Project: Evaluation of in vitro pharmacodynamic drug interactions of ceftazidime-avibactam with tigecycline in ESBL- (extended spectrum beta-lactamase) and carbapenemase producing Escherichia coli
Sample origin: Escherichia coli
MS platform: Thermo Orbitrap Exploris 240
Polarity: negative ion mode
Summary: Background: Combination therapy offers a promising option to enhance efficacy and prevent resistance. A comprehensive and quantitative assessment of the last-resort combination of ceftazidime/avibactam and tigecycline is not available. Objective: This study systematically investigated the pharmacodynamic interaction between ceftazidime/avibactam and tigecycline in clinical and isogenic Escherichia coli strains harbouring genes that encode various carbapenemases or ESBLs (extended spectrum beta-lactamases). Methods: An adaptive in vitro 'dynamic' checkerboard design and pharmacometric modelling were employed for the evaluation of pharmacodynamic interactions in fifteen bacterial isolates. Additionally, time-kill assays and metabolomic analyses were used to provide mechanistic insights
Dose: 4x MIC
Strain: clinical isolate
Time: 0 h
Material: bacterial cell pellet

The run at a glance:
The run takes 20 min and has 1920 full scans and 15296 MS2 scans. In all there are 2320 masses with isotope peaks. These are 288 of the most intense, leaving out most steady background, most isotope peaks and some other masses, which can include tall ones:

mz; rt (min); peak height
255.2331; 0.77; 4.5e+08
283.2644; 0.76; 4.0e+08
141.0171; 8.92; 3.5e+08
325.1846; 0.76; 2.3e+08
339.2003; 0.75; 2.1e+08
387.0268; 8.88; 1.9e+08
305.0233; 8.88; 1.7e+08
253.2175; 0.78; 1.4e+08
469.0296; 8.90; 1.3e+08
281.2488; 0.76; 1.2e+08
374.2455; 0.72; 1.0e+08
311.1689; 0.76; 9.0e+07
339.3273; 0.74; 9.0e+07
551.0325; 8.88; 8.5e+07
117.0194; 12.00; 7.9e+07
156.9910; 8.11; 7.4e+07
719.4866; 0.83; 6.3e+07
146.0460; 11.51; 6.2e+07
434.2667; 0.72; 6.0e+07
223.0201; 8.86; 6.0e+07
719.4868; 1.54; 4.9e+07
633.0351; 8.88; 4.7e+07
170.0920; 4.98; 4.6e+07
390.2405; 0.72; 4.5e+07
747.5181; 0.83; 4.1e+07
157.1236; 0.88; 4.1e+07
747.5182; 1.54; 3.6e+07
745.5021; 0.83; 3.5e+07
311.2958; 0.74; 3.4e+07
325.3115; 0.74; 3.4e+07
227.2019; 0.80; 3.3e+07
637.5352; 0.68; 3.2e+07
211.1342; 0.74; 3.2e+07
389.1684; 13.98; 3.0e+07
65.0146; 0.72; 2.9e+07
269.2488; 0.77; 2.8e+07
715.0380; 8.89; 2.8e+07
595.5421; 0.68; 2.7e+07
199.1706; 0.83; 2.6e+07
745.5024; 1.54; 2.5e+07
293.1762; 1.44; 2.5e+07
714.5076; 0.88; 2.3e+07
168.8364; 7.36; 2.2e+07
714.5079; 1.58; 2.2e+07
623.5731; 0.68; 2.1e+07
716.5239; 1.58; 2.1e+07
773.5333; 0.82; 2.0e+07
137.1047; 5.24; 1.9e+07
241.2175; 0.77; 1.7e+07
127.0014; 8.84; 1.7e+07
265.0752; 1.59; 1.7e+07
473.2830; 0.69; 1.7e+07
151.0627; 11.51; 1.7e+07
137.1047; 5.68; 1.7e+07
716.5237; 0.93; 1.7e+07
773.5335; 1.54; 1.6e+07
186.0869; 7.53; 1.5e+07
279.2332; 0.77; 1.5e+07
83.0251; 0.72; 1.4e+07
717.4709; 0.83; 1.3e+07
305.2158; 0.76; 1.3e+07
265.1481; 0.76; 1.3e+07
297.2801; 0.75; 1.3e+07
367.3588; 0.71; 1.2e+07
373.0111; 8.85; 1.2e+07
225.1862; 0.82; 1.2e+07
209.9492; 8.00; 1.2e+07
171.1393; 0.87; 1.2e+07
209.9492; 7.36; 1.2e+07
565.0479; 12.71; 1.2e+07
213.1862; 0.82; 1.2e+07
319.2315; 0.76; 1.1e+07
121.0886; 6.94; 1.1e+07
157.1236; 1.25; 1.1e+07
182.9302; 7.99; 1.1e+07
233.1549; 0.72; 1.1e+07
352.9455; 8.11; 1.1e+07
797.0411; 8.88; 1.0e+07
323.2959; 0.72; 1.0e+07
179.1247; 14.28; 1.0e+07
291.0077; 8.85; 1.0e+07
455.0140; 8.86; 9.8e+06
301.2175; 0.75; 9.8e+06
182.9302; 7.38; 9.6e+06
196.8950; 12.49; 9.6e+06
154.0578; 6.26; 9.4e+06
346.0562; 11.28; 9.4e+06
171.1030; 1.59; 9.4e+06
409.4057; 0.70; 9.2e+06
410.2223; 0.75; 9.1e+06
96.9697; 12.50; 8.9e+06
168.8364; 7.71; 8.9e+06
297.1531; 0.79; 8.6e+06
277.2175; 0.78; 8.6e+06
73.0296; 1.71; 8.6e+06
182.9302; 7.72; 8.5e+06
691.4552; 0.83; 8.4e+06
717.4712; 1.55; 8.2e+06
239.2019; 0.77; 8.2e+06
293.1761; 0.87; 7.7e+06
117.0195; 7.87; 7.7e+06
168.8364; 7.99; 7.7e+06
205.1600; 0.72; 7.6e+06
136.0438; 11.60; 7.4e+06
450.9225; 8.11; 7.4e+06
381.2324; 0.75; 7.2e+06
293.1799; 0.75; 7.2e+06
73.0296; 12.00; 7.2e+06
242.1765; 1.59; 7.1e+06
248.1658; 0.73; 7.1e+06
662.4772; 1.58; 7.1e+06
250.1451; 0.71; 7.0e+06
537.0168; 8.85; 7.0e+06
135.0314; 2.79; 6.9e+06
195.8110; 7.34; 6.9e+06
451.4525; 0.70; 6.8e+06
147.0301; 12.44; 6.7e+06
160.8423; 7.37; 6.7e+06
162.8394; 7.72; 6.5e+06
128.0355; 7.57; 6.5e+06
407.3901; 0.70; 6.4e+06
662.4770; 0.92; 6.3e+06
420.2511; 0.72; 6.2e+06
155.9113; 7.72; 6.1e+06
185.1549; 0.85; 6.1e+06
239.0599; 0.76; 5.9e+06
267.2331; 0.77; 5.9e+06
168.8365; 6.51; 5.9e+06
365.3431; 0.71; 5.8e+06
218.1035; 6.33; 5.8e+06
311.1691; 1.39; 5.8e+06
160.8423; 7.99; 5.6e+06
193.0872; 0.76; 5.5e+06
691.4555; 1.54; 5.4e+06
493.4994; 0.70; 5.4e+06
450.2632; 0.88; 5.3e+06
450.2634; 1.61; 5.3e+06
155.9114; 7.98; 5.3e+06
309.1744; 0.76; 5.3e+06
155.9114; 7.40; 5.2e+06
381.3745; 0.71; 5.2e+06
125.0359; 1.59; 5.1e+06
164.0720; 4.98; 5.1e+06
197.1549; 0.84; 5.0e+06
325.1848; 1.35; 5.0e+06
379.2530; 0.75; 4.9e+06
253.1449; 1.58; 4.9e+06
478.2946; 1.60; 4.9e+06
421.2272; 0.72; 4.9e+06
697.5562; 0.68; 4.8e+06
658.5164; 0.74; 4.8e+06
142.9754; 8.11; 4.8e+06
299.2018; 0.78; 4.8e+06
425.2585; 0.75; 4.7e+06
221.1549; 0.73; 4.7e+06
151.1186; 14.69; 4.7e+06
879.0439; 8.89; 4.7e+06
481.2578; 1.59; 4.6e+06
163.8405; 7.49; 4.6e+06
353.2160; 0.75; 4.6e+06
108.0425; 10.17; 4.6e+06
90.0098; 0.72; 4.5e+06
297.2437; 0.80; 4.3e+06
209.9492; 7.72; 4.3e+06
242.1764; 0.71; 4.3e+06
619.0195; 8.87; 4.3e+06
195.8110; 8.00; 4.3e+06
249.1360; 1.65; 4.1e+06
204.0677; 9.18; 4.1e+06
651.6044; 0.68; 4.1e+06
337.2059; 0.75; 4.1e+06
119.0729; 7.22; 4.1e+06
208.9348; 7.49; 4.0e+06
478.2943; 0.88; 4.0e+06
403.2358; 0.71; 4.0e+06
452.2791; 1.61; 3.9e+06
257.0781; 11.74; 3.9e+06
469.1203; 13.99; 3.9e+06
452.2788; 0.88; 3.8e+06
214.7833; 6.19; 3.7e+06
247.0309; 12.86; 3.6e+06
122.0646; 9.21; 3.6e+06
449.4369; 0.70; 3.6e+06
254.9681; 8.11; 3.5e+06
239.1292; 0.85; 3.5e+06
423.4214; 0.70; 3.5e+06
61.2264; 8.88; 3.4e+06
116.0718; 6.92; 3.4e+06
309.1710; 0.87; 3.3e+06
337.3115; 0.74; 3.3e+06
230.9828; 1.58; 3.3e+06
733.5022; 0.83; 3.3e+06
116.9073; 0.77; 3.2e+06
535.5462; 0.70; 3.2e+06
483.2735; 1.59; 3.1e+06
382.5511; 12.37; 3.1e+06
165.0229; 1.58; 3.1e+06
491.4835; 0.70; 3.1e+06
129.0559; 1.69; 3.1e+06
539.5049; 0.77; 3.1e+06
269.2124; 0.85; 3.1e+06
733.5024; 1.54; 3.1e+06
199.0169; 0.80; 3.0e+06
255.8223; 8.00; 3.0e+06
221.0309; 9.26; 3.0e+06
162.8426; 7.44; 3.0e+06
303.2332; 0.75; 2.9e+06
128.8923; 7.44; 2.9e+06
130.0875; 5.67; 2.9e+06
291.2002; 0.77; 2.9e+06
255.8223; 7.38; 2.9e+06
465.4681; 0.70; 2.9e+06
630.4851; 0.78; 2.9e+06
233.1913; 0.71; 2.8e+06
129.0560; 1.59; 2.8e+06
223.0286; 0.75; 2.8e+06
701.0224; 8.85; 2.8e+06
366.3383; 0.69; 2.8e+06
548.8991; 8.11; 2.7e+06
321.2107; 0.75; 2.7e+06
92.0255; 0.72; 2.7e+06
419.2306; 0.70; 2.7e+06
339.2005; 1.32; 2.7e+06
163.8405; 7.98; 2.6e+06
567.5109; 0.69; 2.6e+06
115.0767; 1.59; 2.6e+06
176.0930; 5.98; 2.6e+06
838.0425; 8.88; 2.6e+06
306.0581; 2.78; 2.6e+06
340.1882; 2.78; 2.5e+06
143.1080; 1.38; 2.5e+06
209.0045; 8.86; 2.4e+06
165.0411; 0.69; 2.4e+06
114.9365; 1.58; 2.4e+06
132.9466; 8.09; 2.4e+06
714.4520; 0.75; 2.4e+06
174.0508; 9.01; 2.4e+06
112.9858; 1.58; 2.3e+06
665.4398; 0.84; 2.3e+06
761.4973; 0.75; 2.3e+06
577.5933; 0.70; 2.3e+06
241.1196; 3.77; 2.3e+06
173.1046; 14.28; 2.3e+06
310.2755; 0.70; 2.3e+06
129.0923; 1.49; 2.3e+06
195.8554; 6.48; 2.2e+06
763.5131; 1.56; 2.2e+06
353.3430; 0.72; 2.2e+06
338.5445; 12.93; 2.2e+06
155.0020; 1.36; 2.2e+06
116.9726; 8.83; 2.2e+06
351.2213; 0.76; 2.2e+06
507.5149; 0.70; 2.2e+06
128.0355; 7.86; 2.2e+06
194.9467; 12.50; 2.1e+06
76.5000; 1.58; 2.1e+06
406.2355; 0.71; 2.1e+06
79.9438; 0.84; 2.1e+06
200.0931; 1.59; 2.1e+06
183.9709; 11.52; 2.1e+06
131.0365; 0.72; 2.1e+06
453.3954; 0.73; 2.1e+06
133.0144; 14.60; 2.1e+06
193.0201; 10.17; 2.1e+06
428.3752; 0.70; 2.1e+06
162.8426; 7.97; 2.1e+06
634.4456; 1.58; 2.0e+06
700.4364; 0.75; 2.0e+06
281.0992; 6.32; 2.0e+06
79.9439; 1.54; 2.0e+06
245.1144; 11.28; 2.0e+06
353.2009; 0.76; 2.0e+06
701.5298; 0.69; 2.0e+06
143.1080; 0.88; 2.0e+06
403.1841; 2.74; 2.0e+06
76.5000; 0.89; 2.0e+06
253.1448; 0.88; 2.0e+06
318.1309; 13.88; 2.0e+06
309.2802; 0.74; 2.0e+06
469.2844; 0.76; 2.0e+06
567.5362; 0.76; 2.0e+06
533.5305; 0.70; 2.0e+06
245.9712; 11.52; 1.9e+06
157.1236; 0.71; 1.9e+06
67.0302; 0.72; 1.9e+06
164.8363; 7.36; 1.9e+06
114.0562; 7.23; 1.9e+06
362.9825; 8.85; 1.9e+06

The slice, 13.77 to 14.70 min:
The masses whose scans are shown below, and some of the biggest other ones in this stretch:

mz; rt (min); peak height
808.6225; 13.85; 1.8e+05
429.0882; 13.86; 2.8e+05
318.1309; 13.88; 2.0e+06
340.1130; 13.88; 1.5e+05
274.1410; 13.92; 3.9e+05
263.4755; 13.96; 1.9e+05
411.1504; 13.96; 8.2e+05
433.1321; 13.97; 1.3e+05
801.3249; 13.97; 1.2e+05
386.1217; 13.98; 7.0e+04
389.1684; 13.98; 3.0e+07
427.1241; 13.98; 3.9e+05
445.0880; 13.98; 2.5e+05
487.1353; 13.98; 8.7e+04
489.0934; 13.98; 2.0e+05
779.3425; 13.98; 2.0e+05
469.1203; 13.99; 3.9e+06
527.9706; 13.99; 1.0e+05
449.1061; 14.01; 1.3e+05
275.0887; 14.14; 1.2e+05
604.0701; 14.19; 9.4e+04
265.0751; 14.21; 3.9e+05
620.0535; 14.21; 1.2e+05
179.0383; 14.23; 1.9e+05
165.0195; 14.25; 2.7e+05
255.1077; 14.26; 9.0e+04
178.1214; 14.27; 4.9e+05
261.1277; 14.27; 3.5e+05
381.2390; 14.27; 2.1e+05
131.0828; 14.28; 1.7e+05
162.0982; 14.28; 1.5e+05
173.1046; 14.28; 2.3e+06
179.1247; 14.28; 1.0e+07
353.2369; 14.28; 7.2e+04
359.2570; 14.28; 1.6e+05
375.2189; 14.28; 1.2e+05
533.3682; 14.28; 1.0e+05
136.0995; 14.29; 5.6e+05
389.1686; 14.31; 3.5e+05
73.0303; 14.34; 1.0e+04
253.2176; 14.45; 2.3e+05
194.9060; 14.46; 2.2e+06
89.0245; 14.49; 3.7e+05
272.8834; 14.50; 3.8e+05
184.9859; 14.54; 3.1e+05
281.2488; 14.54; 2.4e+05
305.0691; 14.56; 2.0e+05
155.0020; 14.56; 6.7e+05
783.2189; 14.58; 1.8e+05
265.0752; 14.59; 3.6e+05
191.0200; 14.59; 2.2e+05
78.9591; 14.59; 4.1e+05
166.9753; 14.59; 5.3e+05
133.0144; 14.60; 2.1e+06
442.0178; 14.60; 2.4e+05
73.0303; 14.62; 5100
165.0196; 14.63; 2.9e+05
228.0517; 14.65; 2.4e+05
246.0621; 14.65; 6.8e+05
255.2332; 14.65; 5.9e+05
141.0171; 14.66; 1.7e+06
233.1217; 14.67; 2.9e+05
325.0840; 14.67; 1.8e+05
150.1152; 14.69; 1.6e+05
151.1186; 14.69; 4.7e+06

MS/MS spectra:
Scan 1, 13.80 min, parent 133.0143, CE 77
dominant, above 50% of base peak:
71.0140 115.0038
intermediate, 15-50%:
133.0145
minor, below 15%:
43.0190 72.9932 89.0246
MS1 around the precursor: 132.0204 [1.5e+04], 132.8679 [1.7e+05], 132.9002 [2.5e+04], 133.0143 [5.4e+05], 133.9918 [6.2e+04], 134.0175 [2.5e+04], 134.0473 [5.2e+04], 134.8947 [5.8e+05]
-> C4H6O5, seen as [M-H]-. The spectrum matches Malic acid, O=C(O)CC(O)C(=O)O (MSI level 2). Class: Organic acids and derivatives / Hydroxy acids and derivatives.
Annotated peaks:
- 43.0190 C2H3O- (loss of C2H2O4)
- 71.0140 C3H3O2- (loss of CH2O3)
- 72.9932 C2HO3- (loss of C2H4O2)
- 89.0246 C3H5O3- (loss of CO2)
- 115.0038 C4H3O4- (loss of H2O)
- 133.0145 precursor

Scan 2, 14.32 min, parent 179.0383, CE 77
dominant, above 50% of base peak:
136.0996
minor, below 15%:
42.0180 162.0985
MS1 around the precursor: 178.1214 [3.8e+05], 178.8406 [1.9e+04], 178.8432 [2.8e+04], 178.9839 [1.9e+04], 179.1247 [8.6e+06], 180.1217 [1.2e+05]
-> Tentative composition C6H11O4S-. This ion alone may not settle the call. Some main peaks are unassigned, so the spectrum may be mixed. The spectrum may be mixed.

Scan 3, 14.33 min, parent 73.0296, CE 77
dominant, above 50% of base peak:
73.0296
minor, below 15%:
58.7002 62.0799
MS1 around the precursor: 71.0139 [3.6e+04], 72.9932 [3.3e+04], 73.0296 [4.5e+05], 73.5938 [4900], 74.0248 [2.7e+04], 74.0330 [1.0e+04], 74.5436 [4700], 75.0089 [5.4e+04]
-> Ion formula C3H5O2-; adduct and structure open. A better scan would help confirm this.

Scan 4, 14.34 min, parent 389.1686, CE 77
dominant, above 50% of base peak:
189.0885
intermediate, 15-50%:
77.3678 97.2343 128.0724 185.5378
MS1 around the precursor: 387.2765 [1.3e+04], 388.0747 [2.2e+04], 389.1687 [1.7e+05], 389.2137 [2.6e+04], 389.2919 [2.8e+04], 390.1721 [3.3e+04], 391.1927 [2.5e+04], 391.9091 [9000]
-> Tentative composition C15H25N4O8-.
Annotated peaks:
- 128.0724 C6H10NO2-
- 189.0885 C7H13N2O4-
Possible structures for C15H26N4O8 [M-H]- (probability):
- alanyl-gamma-glutamyl-meso-diaminopimelic acid, CC(N)C(=O)NC(CCC(=O)NC(CCCC(N)C(=O)O)C(=O)O)C(=O)O: 0.22
- other: 0.78

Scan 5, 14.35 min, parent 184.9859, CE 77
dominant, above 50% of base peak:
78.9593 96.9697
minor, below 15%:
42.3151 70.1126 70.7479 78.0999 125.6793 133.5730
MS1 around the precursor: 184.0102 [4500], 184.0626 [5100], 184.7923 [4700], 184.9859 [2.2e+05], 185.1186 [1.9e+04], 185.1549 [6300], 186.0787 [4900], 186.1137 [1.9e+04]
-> [M-H]- of C3H7O7P; a weak lead is 3-phosphoglyceric acid, O=C(O)C(O)COP(=O)(O)O or something close to it.
Annotated peaks:
- 78.9593 O3P-
- 96.9697 H2O4P- (loss of C3H4O3)
Possible structures for C3H7O7P [M-H]- (probability):
- 3-phosphoglyceric acid, O=C(O)C(O)COP(=O)(O)O: 0.47
- 2-phosphoglyceric acid, O=C(O)C(CO)OP(=O)(O)O: 0.25
- (3-hydroperoxy-2-oxopropyl) dihydrogen phosphate, O=C(COO)COP(=O)(O)O: 0.05
- other: 0.23

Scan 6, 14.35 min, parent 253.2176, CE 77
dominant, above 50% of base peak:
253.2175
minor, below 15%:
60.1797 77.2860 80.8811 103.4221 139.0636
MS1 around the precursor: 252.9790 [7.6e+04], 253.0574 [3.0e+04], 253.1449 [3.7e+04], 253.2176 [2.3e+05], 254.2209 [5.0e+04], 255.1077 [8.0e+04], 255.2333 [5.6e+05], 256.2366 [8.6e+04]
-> Ion formula C16H29O2-; adduct and structure open. A better scan would help confirm this.

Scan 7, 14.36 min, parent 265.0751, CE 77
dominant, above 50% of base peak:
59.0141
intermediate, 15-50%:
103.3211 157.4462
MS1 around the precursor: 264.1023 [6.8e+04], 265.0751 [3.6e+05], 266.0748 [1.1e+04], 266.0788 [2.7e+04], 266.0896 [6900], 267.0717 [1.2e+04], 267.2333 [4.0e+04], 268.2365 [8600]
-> Ion formula C10H17O6S-; adduct and structure open. A better scan would help confirm this.
Annotated peaks:
- 59.0141 C2H3O2-

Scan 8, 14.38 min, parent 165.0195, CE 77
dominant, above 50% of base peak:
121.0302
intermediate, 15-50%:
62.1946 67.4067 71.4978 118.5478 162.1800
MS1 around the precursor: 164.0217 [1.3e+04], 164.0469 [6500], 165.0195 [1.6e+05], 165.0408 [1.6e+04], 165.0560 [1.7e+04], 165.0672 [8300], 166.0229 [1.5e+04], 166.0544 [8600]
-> Ion formula C8H5O4-; adduct and structure open. A better scan would help confirm this. Some main peaks are unassigned, so the spectrum may be mixed.

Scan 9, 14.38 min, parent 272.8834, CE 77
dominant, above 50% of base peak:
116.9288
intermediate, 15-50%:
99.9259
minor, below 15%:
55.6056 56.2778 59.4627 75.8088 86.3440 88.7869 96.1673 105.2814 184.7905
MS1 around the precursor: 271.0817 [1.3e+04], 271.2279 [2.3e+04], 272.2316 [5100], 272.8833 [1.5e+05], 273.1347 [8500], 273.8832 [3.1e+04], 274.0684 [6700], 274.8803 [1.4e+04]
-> Likely inorganic or metal-containing ion. A better scan would help confirm this.

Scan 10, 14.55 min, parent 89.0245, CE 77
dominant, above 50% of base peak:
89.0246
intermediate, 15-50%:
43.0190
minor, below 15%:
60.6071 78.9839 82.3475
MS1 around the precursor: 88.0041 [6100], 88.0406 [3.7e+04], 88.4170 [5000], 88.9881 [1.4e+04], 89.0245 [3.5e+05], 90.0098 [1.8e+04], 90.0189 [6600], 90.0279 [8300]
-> Ion formula C3H5O3-; adduct and structure open. A better scan would help confirm this.
Annotated peaks:
- 43.0190 C2H3O- (loss of CH2O2)
- 89.0246 precursor

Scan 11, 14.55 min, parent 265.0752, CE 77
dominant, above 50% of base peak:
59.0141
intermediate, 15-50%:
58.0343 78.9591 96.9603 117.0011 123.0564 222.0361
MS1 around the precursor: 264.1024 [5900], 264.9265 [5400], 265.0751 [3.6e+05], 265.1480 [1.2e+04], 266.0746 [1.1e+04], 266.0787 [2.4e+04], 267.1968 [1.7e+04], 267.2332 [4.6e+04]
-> Ion formula C10H17O6S-; adduct and structure open. A better scan would help confirm this.
Annotated peaks:
- 59.0141 C2H3O2-
- 96.9603 HO4S-
- 117.0011 C4H5O2S-

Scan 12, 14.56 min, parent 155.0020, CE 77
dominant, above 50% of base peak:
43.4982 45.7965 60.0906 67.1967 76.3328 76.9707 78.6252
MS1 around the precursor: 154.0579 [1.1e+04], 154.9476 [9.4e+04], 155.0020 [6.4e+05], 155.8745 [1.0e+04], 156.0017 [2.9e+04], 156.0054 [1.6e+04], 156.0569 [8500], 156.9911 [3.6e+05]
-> Tentative composition C3H7O5S-. A better scan would help confirm this.

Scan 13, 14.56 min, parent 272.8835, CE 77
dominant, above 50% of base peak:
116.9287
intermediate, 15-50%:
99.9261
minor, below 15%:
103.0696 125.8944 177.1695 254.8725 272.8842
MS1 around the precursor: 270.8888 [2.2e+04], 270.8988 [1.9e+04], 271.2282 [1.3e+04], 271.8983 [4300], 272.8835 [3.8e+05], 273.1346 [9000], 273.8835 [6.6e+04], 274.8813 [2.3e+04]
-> Likely inorganic or metal-containing ion. A better scan would help confirm this.

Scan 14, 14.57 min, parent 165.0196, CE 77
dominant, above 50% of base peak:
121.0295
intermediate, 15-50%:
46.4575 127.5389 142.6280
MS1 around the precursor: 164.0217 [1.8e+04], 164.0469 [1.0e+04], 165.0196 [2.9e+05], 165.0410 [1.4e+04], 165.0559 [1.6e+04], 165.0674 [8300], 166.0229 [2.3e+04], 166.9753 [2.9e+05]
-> Ion C8H5O4-, likely [M-H]- of C8H6O4; structure open. A better scan would help confirm this.
Annotated peaks:
- 121.0295 C7H5O2- (loss of CO2)

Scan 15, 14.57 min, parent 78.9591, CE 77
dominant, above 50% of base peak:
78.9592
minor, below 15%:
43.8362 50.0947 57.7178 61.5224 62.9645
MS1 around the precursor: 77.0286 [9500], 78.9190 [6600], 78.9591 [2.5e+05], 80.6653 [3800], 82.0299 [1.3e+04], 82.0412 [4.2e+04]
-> This mass peaks at the same time as that of scan 5, whose fragments include this mass, so it may be a piece broken off in the ion source. Going by this scan only: Ion formula O3P-; adduct and structure open. Possibly formed in the source.

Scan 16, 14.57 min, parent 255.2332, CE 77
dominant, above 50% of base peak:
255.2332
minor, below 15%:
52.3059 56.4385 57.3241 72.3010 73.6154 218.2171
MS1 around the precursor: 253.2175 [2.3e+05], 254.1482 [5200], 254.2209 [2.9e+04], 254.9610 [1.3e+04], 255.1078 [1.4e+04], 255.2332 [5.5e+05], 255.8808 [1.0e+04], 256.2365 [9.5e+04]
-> Tentative composition C16H31O2-. A better scan would help confirm this.

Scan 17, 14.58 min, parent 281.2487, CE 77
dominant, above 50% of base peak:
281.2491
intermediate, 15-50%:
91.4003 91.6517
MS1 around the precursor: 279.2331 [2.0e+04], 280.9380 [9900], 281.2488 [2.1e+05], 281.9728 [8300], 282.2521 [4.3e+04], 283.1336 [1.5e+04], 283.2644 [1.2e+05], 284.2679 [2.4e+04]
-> Ion formula C18H33O2-; adduct and structure open. A better scan would help confirm this.

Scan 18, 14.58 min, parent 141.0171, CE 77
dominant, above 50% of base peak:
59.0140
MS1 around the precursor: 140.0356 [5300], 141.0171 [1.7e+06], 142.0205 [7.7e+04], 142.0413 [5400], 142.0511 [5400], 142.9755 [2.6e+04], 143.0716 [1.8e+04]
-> Tentative composition C4H6NaO4-. This ion alone may not settle the call.
Annotated peaks:
- 59.0140 C2H3O2- (loss of C2H3NaO2)

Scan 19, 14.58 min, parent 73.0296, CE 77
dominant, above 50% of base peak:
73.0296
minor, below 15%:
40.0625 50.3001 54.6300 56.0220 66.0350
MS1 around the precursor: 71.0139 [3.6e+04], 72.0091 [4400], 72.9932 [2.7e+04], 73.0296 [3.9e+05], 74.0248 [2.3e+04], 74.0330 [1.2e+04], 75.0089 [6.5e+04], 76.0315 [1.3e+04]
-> Ion formula C3H5O2-; adduct and structure open. Possibly formed in the source.

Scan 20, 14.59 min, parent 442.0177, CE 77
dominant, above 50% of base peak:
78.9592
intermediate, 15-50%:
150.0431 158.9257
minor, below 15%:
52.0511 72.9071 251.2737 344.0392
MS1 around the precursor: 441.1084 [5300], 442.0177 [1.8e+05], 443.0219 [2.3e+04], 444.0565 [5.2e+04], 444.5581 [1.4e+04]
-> [M-H]- of C10H15N5O11P2, probably Guanosine diphosphate, Nc1nc(=O)c2ncn(C3OC(COP(=O)(O)OP(=O)(O)O)C(O)C3O)c2[nH]1. Likely class: Purine nucleotides.
Annotated peaks:
- 78.9592 O3P- metaphosphate
Possible structures for C10H15N5O11P2 [M-H]- (probability):
- Guanosine diphosphate, Nc1nc(=O)c2ncn(C3OC(COP(=O)(O)OP(=O)(O)O)C(O)C3O)c2[nH]1: 0.81
- other: 0.19

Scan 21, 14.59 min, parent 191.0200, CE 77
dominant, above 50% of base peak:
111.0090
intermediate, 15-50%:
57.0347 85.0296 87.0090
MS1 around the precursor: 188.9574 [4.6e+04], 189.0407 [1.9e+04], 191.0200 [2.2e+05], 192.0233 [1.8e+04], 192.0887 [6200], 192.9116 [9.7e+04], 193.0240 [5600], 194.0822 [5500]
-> [M-H]- of C6H8O7; probably Citric acid, O=C(O)CC(O)(CC(=O)O)C(=O)O or a near isomer. Likely class: Carboxylic acids and derivatives.
Annotated peaks:
- 57.0347 C3H5O-
- 85.0296 C4H5O2-
- 87.0090 C3H3O3-
- 111.0090 C5H3O3- (loss of CH4O4)
Possible structures for C6H8O7 [M-H]- (probability):
- Citric acid, O=C(O)CC(O)(CC(=O)O)C(=O)O: 0.47
- other: 0.53

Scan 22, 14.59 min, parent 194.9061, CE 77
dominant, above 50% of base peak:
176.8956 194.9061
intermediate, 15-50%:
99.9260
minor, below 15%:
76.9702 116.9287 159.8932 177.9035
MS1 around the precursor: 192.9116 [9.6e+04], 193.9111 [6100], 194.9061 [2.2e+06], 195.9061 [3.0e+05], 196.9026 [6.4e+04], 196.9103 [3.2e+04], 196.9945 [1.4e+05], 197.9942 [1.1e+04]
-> Likely inorganic or metal-containing ion.

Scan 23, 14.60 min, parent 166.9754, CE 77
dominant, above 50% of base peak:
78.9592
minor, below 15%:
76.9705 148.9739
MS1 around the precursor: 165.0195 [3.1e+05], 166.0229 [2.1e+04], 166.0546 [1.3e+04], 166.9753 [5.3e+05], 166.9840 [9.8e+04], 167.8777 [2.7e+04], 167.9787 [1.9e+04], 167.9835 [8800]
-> Ion C3H4O6P-, likely [M-H]- of C3H5O6P; structure open.
Annotated peaks:
- 78.9592 O3P- (loss of C3H4O3)
Possible structures for C3H5O6P [M-H]- (probability):
- Phosphoenolpyruvate, C=C(OP(=O)(O)O)C(=O)O: 0.21
- phosphono prop-2-eneperoxoate, C=CC(=O)OOP(=O)(O)O: 0.05
- phosphono 2-oxopropanoate, CC(=O)C(=O)OP(=O)(O)O: 0.05
- other: 0.69

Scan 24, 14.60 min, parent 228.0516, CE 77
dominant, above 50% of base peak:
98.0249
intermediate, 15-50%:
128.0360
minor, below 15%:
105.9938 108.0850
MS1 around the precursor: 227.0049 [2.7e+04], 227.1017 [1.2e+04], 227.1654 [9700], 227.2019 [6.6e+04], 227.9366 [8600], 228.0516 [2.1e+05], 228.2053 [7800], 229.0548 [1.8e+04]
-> Ion C9H10NO6-, likely [M-H]- of C9H11NO6; structure open.
Annotated peaks:
- 98.0249 C4H4NO2-
- 128.0360 C5H6NO3-
Possible structures for C9H11NO6 [M-H]- (probability):
- 2-(2,5-dioxopyrrolidin-1-yl)pentanedioic acid, O=C(O)CCC(C(=O)O)N1C(=O)CCC1=O: 0.11
- other: 0.89

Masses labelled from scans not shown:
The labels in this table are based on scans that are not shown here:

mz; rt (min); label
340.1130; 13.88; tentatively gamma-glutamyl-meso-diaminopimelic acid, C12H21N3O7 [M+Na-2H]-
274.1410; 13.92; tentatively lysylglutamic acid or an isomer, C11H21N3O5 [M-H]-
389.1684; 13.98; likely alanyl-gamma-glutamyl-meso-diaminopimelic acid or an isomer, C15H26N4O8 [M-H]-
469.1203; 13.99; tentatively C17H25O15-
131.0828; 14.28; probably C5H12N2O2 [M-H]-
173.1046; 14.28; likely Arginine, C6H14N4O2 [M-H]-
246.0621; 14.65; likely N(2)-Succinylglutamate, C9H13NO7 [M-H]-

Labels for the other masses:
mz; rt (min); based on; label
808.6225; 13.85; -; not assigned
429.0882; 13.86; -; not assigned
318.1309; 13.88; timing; probably [M-H]- of the molecule that gives 340.1130 (tentatively gamma-glutamyl-meso-diaminopimelic acid)
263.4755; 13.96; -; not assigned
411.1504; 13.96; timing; probably [M+Na-2H]- of the molecule that gives 389.1684 (C15H26N4O8)
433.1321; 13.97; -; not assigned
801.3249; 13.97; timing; probably [2M+Na-2H]- of the molecule that gives 389.1684 (C15H26N4O8)
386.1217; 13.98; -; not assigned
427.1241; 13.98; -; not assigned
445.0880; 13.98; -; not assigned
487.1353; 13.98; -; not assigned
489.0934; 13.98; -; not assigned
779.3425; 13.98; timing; probably [2M-H]- of the molecule that gives 389.1684 (C15H26N4O8)
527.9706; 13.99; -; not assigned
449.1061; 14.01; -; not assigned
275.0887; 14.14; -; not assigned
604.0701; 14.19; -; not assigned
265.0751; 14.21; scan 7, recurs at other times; probably C10H17O6S- (perhaps background, or a peak's tail)
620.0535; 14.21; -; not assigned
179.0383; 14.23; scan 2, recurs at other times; tentatively C6H11O4S- (the spectrum may be mixed) (perhaps background, or a peak's tail)
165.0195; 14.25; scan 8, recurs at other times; probably C8H5O4- (the spectrum may be mixed) (perhaps background, or a peak's tail)
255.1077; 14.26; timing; probably [M-H+CH3COONa]- of the molecule that gives 173.1046 (likely Arginine)
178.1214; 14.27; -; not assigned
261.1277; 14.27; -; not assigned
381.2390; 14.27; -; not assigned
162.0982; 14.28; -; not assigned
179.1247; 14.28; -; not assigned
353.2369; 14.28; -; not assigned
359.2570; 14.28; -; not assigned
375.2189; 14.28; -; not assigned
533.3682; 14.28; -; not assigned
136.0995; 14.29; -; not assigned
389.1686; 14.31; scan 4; tentatively C15H25N4O8-
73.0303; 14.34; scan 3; probably C3H5O2-
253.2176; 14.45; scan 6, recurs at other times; probably C16H29O2- (perhaps background, or a peak's tail)
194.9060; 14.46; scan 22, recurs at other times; probably an inorganic or metal-containing ion (perhaps background, or a peak's tail)
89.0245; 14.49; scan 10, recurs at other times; probably C3H5O3- (perhaps background, or a peak's tail)
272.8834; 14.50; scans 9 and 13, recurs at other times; probably an inorganic or metal-containing ion (perhaps background, or a peak's tail)
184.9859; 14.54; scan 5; tentatively 3-phosphoglyceric acid or an isomer, C3H7O7P [M-H]-
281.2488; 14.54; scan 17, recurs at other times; probably C18H33O2- (perhaps background, or a peak's tail)
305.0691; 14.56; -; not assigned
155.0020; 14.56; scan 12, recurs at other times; tentatively C3H7O5S- (perhaps background, or a peak's tail)
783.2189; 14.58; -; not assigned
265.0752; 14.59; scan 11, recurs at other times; probably C10H17O6S- (perhaps background, or a peak's tail)
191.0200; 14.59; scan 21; likely Citric acid or an isomer, C6H8O7 [M-H]-
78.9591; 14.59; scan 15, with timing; O3P-, probably an in-source fragment of the molecule that gives 442.0178 (likely Guanosine diphosphate)
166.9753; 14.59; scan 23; probably C3H5O6P [M-H]-
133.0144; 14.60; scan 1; putatively Malic acid, C4H6O5 [M-H]-
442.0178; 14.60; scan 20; likely Guanosine diphosphate, C10H15N5O11P2 [M-H]-
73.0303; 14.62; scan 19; probably C3H5O2-
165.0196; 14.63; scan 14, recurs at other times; probably C8H6O4 [M-H]- (perhaps background, or a peak's tail)
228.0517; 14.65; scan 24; probably C9H11NO6 [M-H]-
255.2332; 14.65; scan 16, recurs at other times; tentatively C16H31O2- (perhaps background, or a peak's tail)
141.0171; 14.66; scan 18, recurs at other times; tentatively C4H6NaO4- (perhaps background, or a peak's tail)
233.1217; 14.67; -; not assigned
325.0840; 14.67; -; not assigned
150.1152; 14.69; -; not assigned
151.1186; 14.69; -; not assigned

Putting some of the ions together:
- At 13.88 min, 2 masses probably come from one molecule, tentatively gamma-glutamyl-meso-diaminopimelic acid (C12H21N3O7): 340.1130 [M+Na-2H]- and 318.1309 [M-H]-.
- At 13.98 min, 4 masses probably come from one molecule, likely alanyl-gamma-glutamyl-meso-diaminopimelic acid or an isomer (C15H26N4O8): 389.1684 [M-H]-, 411.1504 [M+Na-2H]-, 779.3425 [2M-H]- and 801.3249 [2M+Na-2H]-.
- At 14.28 min, 2 masses probably come from one molecule, likely Arginine (C6H14N4O2): 173.1046 [M-H]- and 255.1077 [M-H+CH3COONa]-.
- At 14.60 min, 2 masses probably come from one molecule, likely Guanosine diphosphate (C10H15N5O11P2): 442.0178 [M-H]- and 78.9591 fragment.